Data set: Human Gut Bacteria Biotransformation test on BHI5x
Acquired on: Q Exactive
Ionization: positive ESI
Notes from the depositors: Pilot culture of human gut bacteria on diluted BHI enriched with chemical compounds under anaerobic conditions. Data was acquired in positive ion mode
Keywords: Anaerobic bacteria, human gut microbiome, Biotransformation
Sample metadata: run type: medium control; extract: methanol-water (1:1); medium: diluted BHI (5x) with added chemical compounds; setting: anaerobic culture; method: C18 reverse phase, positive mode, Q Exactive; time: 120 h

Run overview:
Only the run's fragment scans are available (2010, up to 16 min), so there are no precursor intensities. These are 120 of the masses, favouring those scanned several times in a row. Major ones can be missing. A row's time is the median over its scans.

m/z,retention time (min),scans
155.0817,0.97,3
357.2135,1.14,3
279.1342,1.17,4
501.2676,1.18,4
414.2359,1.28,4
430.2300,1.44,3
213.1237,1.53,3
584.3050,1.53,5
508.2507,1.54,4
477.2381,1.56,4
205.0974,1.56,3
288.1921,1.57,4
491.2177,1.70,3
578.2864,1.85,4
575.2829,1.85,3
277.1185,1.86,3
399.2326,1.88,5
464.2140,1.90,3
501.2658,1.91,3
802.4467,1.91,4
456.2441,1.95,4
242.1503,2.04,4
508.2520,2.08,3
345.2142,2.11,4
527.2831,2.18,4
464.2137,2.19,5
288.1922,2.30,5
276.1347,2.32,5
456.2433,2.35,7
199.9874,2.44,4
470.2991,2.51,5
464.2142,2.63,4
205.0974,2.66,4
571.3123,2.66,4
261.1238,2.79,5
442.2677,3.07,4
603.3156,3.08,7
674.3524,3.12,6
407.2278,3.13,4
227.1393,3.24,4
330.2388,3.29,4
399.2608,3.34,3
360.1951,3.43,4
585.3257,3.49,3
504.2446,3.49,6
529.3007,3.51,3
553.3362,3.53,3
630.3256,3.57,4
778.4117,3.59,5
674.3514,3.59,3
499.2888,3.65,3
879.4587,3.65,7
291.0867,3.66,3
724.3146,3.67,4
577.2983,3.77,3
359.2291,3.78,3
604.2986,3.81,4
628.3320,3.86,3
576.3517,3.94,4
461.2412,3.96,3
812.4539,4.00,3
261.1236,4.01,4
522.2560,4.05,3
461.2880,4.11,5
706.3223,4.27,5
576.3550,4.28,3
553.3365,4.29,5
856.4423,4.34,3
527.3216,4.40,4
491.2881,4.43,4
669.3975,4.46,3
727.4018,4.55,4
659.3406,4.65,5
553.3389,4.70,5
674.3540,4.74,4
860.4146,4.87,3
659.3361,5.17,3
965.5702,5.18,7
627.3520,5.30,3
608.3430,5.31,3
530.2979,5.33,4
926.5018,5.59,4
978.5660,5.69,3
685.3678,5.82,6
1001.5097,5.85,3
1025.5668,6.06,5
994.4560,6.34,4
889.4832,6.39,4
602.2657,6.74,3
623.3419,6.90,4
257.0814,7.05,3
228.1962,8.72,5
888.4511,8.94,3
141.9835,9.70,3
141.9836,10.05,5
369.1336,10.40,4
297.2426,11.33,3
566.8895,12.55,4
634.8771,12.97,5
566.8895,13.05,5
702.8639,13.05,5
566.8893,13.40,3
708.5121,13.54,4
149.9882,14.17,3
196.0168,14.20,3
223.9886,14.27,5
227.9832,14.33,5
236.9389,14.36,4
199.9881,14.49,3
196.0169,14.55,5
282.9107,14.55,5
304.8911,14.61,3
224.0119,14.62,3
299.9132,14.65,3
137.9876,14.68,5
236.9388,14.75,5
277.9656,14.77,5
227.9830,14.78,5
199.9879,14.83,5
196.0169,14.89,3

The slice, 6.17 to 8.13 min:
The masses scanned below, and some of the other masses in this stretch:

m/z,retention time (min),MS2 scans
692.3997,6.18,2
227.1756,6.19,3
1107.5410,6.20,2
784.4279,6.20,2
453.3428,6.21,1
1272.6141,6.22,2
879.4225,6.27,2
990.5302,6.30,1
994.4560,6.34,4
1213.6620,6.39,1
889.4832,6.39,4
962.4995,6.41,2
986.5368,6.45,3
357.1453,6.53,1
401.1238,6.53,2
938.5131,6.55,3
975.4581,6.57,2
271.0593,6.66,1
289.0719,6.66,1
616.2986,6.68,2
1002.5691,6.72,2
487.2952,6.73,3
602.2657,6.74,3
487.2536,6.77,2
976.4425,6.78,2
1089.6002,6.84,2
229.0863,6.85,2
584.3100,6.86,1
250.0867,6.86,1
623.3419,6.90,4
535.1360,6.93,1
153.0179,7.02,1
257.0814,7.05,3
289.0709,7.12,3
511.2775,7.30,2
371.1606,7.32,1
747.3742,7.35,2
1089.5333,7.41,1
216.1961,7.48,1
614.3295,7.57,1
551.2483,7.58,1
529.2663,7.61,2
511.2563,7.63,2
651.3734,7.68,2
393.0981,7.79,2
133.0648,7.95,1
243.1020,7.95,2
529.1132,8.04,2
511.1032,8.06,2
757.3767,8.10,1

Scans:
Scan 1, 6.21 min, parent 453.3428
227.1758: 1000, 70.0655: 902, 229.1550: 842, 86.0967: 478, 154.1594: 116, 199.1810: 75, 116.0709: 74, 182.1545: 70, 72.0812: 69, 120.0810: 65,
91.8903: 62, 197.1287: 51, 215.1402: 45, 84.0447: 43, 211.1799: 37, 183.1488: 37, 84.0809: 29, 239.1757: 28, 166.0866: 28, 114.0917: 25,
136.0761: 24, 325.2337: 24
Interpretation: The ion is C24H45N4O4+. Estimated probability 0.99.
Peak assignments: m/z 229.1550 C11H21N2O3+ | m/z 227.1758 C12H23N2O2+ | m/z 215.1402 C10H19N2O3+ | m/z 199.1810 C11H23N2O+ | m/z 197.1287 C10H17N2O2+ | m/z 182.1545 C11H20NO+ | m/z 154.1594 C10H20N+ | m/z 120.0810 C8H10N+ | m/z 116.0709 C5H10NO2+ | m/z 86.0967 C5H12N+ | m/z 84.0447 C4H6NO+ | m/z 72.0812 C4H10N+ | m/z 70.0655 C4H8N+

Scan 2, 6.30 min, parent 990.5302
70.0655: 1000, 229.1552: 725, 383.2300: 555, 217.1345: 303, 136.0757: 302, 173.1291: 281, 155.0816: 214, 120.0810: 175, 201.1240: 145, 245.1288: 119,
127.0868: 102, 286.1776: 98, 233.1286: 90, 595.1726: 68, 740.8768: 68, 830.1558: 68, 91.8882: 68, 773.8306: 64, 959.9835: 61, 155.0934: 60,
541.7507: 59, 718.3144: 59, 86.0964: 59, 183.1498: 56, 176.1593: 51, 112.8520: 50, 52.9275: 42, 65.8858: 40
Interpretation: Likely formula C50H71N9O12 ([M+H]+, ion C50H72N9O12+). Estimated probability 0.89.
Peak assignments: m/z 718.3144 C31H44N9O11+ | m/z 245.1288 C14H17N2O2+ | m/z 233.1286 C13H17N2O2+ | m/z 229.1552 C11H21N2O3+ | m/z 217.1345 C13H17N2O+ | m/z 201.1240 C9H17N2O3+ | m/z 183.1498 C10H19N2O+ | m/z 173.1291 C8H17N2O2+ | m/z 155.0934 C6H11N4O+ | m/z 155.0816 C7H11N2O2+ | m/z 136.0757 C8H10NO+ | m/z 127.0868 C6H11N2O+ | m/z 120.0810 C8H10N+ | m/z 86.0964 C5H12N+ | m/z 70.0655 C4H8N+

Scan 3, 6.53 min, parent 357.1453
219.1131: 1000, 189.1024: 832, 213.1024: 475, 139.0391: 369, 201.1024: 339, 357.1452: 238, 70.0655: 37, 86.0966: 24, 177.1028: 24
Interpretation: Best ion formula, uncertain: C19H21N2O5+. Estimated probability 0.58.
Peak assignments: m/z 357.1452 precursor | m/z 219.1131 C12H15N2O2+ | m/z 213.1024 C13H13N2O+ | m/z 201.1024 C12H13N2O+ | m/z 189.1024 C11H13N2O+ | m/z 139.0391 C7H7O3+

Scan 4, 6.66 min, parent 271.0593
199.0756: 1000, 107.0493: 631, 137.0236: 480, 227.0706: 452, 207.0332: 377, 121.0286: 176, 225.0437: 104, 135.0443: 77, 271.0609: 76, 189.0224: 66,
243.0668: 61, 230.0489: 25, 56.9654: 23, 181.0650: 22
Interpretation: Best ion formula, uncertain: C15H11O5+. Estimated probability 0.79.
Peak assignments: m/z 271.0609 precursor | m/z 227.0706 C14H11O3+ (loss of CO2) | m/z 199.0756 C13H11O2+ (loss of C2O3) | m/z 137.0236 C7H5O3+ | m/z 135.0443 C8H7O2+ | m/z 121.0286 C7H5O2+ | m/z 107.0493 C7H7O+

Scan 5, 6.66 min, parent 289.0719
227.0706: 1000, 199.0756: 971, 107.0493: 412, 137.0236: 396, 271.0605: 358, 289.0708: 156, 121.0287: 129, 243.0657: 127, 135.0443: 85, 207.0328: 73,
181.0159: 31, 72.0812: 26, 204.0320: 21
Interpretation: Likely formula C15H12O6 ([M+H]+, ion C15H13O6+). Estimated probability 0.75.
Chance of each structure for C15H12O6 [M+H]+: 3,3,7-trihydroxy-2-(4-hydroxyphenyl)-2H-chromen-4-one, O=C1c2ccc(O)cc2OC(c2ccc(O)cc2)C1(O)O (15%) | O=C1c2ccc(O)cc2OC1(O)Cc1ccc(O)c(O)c1 (5%) | phenoxy radical VI, O=C1c2ccc(O)cc2OC1C(OO)c1ccc(O)cc1 (4%) | something else (76%)
Peak assignments: m/z 289.0708 precursor | m/z 271.0605 C15H11O5+ (loss of H2O) | m/z 243.0657 C14H11O4+ (loss of CH2O2) | m/z 227.0706 C14H11O3+ (loss of CH2O3) | m/z 199.0756 C13H11O2+ (loss of C2H2O4) | m/z 137.0236 C7H5O3+ | m/z 135.0443 C8H7O2+ | m/z 121.0287 C7H5O2+ | m/z 107.0493 C7H7O+

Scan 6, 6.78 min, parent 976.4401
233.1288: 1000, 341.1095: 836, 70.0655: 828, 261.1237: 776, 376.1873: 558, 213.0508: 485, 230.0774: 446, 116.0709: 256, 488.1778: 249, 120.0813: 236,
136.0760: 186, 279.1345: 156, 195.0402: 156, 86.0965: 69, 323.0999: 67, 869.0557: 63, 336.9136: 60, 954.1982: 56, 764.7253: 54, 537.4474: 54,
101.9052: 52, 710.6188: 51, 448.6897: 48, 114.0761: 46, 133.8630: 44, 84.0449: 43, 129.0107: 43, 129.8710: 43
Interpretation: Best ion formula, uncertain: C47H62N9O14+. Estimated probability 0.72.
Peak assignments: m/z 261.1237 C14H17N2O3+ | m/z 233.1288 C13H17N2O2+ | m/z 230.0774 C8H12N3O5+ | m/z 213.0508 C8H9N2O5+ | m/z 195.0402 C8H7N2O4+ | m/z 136.0760 C8H10NO+ | m/z 120.0813 C8H10N+ | m/z 116.0709 C5H10NO2+ | m/z 86.0965 C5H12N+ | m/z 84.0449 C4H6NO+ | m/z 70.0655 C4H8N+

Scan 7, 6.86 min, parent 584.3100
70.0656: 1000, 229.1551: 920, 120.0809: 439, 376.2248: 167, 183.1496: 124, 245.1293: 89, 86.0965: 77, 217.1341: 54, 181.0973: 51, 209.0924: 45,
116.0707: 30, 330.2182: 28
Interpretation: Likely formula C30H41N5O7 ([M+H]+, ion C30H42N5O7+). Estimated probability 0.98.
Chance of each structure for C30H41N5O7 [M+H]+: CCC(C)C(NC(=O)C1CCCN1C(=O)C(Cc1ccccc1)NC(=O)C1CCCN1C(=O)C1CCC(=O)N1)C(=O)O (in silico) (11%) | CC(C)CC(NC(=O)C1CCCN1C(=O)C(Cc1ccccc1)NC(=O)C1CCCN1C(=O)C1CCC(=O)N1)C(=O)O (in silico) (3%) | something else (86%)
Peak assignments: m/z 245.1293 C14H17N2O2+ | m/z 229.1551 C11H21N2O3+ | m/z 217.1341 C13H17N2O+ | m/z 209.0924 C10H13N2O3+ | m/z 183.1496 C10H19N2O+ | m/z 181.0973 C9H13N2O2+ | m/z 120.0809 C8H10N+ | m/z 86.0965 C5H12N+ | m/z 70.0656 C4H8N+

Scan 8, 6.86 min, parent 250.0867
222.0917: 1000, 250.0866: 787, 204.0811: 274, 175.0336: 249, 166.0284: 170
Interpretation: Likely formula C16H11NO2 ([M+H]+, ion C16H12NO2+). Estimated probability 0.77.
Peak assignments: m/z 250.0866 precursor | m/z 222.0917 C15H12NO+ (loss of CO) | m/z 204.0811 C15H10N+ (loss of CH2O2)

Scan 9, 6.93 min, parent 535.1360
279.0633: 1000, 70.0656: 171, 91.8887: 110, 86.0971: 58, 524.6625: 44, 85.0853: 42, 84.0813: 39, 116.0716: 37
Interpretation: Fragments with one fitting formula: 86.0971 C5H12N+, 70.0656 C4H8N+. Possible markers: 70.0656 (proline immonium). No formula scored well. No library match.

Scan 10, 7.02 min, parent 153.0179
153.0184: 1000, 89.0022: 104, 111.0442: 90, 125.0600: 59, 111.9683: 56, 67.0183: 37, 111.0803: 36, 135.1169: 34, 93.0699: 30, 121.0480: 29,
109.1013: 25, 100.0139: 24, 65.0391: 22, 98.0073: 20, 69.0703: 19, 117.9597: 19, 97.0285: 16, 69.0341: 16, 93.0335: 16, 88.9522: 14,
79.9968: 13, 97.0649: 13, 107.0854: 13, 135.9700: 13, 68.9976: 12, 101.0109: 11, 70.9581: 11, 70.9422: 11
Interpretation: Best ion formula, uncertain: C7H5O4+. This spectrum alone may not be enough to confirm it.

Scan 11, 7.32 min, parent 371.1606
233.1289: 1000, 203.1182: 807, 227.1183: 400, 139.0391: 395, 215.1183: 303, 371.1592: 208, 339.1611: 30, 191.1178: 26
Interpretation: Best ion formula, uncertain: C20H23N2O5+. Estimated probability 0.73.
Peak assignments: m/z 371.1592 precursor | m/z 233.1289 C13H17N2O2+ | m/z 227.1183 C14H15N2O+ | m/z 215.1183 C13H15N2O+ | m/z 203.1182 C12H15N2O+ | m/z 139.0391 C7H7O3+

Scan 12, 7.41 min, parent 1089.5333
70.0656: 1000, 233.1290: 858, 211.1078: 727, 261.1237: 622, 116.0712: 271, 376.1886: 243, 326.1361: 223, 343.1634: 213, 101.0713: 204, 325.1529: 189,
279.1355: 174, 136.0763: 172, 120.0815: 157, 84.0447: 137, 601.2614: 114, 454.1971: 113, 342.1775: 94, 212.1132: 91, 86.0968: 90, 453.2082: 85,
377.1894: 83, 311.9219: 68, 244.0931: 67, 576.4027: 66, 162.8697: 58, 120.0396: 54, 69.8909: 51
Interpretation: Fragments with one fitting formula: 136.0763 C8H10NO+, 120.0815 C8H10N+, 116.0712 C5H10NO2+, 101.0713 C4H9N2O+, 86.0968 C5H12N+, 84.0447 C4H6NO+, 70.0656 C4H8N+. Possible markers: 136.0763 (tyrosine immonium), 120.0815 (phenylalanine immonium), 70.0656 (proline immonium). No formula scored well. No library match.

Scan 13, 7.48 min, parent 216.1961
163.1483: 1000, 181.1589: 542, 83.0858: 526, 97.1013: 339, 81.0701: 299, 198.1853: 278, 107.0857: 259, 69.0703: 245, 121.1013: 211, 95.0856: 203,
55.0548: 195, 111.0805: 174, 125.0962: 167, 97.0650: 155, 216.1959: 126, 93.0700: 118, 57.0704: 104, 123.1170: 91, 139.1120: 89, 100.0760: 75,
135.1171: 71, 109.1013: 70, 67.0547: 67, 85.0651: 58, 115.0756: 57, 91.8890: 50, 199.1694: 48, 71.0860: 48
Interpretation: The ion is C12H26NO2+. Estimated probability 1.00.
Peak assignments: m/z 216.1959 precursor | m/z 199.1694 C12H23O2+ (loss of NH3) | m/z 198.1853 C12H24NO+ (loss of H2O) | m/z 181.1589 C12H21O+ (loss of H2O + NH3) | m/z 163.1483 C12H19+ (loss of 2 H2O + NH3) | m/z 139.1120 C9H15O+ | m/z 135.1171 C10H15+ | m/z 123.1170 C9H15+ | m/z 121.1013 C9H13+ | m/z 115.0756 C6H11O2+ | m/z 111.0805 C7H11O+ | m/z 109.1013 C8H13+ | m/z 107.0857 C8H11+ | m/z 100.0760 C5H10NO+ | m/z 97.1013 C7H13+ | m/z 97.0650 C6H9O+ | m/z 95.0856 C7H11+ | m/z 93.0700 C7H9+ | m/z 85.0651 C5H9O+ | m/z 83.0858 C6H11+ | m/z 81.0701 C6H9+ | m/z 71.0860 C5H11+ | m/z 69.0703 C5H9+ | m/z 67.0547 C5H7+ | m/z 57.0704 C4H9+ | m/z 55.0548 C4H7+

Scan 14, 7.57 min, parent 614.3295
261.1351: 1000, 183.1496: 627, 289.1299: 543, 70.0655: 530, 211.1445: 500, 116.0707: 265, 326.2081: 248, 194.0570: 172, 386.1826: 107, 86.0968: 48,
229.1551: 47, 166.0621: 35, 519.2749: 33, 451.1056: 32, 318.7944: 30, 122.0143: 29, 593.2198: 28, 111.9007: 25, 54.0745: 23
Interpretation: Best ion formula, uncertain: C30H44N7O7+. Estimated probability 0.57.
Peak assignments: m/z 386.1826 C19H24N5O4+ | m/z 289.1299 C14H17N4O3+ | m/z 261.1351 C13H17N4O2+ | m/z 229.1551 C11H21N2O3+ | m/z 211.1445 C11H19N2O2+ | m/z 194.0570 C8H8N3O3+ | m/z 183.1496 C10H19N2O+ | m/z 116.0707 C5H10NO2+ | m/z 86.0968 C5H12N+ | m/z 70.0655 C4H8N+

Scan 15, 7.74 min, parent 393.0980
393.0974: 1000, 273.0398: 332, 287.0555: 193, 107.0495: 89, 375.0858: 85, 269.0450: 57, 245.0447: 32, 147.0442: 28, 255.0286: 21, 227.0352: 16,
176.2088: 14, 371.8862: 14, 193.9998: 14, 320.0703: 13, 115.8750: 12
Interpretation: Best ion formula, uncertain: C22H17O7+. Estimated probability 0.80.
Peak assignments: m/z 393.0974 precursor | m/z 375.0858 C22H15O6+ (loss of H2O) | m/z 287.0555 C15H11O6+ | m/z 273.0398 C14H9O6+ | m/z 269.0450 C15H9O5+ | m/z 245.0447 C13H9O5+ | m/z 147.0442 C9H7O2+ | m/z 107.0495 C7H7O+

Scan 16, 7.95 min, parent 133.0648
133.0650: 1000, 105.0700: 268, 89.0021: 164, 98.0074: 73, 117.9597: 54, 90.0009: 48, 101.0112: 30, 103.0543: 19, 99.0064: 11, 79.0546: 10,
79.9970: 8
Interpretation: The ion is C9H9O+. Estimated probability 1.00.
Peak assignments: m/z 133.0650 precursor | m/z 105.0700 C8H9+ (loss of CO) | m/z 103.0543 C8H7+ (loss of CH2O)

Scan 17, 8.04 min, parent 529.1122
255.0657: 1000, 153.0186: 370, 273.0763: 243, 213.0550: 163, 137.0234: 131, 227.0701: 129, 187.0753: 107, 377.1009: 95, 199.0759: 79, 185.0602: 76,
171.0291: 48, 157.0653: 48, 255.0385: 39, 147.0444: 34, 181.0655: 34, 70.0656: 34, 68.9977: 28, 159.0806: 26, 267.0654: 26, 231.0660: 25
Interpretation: Best ion formula, uncertain: C29H21O10+. This ion alone may not settle the call. Estimated probability 0.60.
Peak assignments: m/z 273.0763 C15H13O5+ | m/z 255.0657 C15H11O4+ | m/z 227.0701 C14H11O3+ | m/z 213.0550 C13H9O3+ | m/z 199.0759 C13H11O2+ | m/z 187.0753 C12H11O2+ | m/z 185.0602 C12H9O2+ | m/z 171.0291 C7H7O5+ | m/z 157.0653 C11H9O+ | m/z 153.0186 C7H5O4+ | m/z 137.0234 C7H5O3+

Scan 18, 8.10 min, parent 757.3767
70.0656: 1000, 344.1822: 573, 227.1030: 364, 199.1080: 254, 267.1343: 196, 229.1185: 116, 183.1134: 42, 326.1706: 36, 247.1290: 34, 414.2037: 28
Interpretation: Fragments with one fitting formula: 70.0656 C4H8N+. Possible markers: 70.0656 (proline immonium). Tentative formulas, best first: C36H57N2O15+ 0.15. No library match.

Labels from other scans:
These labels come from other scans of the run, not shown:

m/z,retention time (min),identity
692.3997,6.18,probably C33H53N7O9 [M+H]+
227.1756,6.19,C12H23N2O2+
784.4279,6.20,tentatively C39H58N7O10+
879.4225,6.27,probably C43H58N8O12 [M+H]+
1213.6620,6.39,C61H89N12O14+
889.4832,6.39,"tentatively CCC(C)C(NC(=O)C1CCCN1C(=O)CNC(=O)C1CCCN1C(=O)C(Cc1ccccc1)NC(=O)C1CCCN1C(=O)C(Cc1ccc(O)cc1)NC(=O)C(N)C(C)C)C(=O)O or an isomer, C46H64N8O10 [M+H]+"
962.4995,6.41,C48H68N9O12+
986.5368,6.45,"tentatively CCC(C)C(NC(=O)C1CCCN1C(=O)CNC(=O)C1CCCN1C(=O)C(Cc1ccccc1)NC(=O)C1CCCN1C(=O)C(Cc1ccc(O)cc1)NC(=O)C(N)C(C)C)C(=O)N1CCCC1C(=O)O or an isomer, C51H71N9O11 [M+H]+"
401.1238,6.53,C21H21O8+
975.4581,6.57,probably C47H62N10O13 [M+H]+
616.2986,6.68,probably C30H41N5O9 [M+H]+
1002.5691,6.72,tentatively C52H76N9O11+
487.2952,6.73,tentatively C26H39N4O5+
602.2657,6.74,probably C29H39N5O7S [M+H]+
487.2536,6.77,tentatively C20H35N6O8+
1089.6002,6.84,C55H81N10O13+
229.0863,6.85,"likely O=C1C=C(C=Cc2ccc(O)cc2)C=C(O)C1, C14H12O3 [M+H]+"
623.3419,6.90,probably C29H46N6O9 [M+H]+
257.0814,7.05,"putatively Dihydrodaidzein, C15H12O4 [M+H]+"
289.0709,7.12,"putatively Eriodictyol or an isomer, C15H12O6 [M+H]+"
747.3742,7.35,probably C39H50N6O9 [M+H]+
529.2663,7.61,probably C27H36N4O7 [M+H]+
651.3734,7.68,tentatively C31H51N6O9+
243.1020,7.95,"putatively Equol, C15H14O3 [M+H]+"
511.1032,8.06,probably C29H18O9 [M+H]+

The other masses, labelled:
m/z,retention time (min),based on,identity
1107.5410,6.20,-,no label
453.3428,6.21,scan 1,C24H45N4O4+
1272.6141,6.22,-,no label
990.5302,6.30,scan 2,probably C50H71N9O12 [M+H]+
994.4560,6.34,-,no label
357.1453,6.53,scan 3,tentatively C19H21N2O5+
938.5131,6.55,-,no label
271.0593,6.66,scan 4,tentatively C15H11O5+
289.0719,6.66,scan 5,probably C15H12O6 [M+H]+
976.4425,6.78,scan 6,tentatively C47H62N9O14+
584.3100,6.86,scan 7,probably C30H41N5O7 [M+H]+
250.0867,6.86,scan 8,probably C16H11NO2 [M+H]+
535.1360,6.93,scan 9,no label
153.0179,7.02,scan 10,tentatively C7H5O4+
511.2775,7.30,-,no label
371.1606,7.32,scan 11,tentatively C20H23N2O5+
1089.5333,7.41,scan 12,no label
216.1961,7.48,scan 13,C12H26NO2+
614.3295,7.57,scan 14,tentatively C30H44N7O7+
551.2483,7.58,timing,probably [M+Na]+ of the molecule that gives 529.2663 (C27H36N4O7)
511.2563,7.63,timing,probably [M+H-H2O]+ of the molecule that gives 529.2663 (C27H36N4O7)
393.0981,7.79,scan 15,tentatively C22H17O7+
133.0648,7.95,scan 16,C9H9O+
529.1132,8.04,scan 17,tentatively C29H21O10+
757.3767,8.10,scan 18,no label

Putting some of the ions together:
- At 7.61 min, 3 masses probably come from one molecule, C27H36N4O7: 529.2663 [M+H]+, 551.2483 [M+Na]+ and 511.2563 [M+H-H2O]+.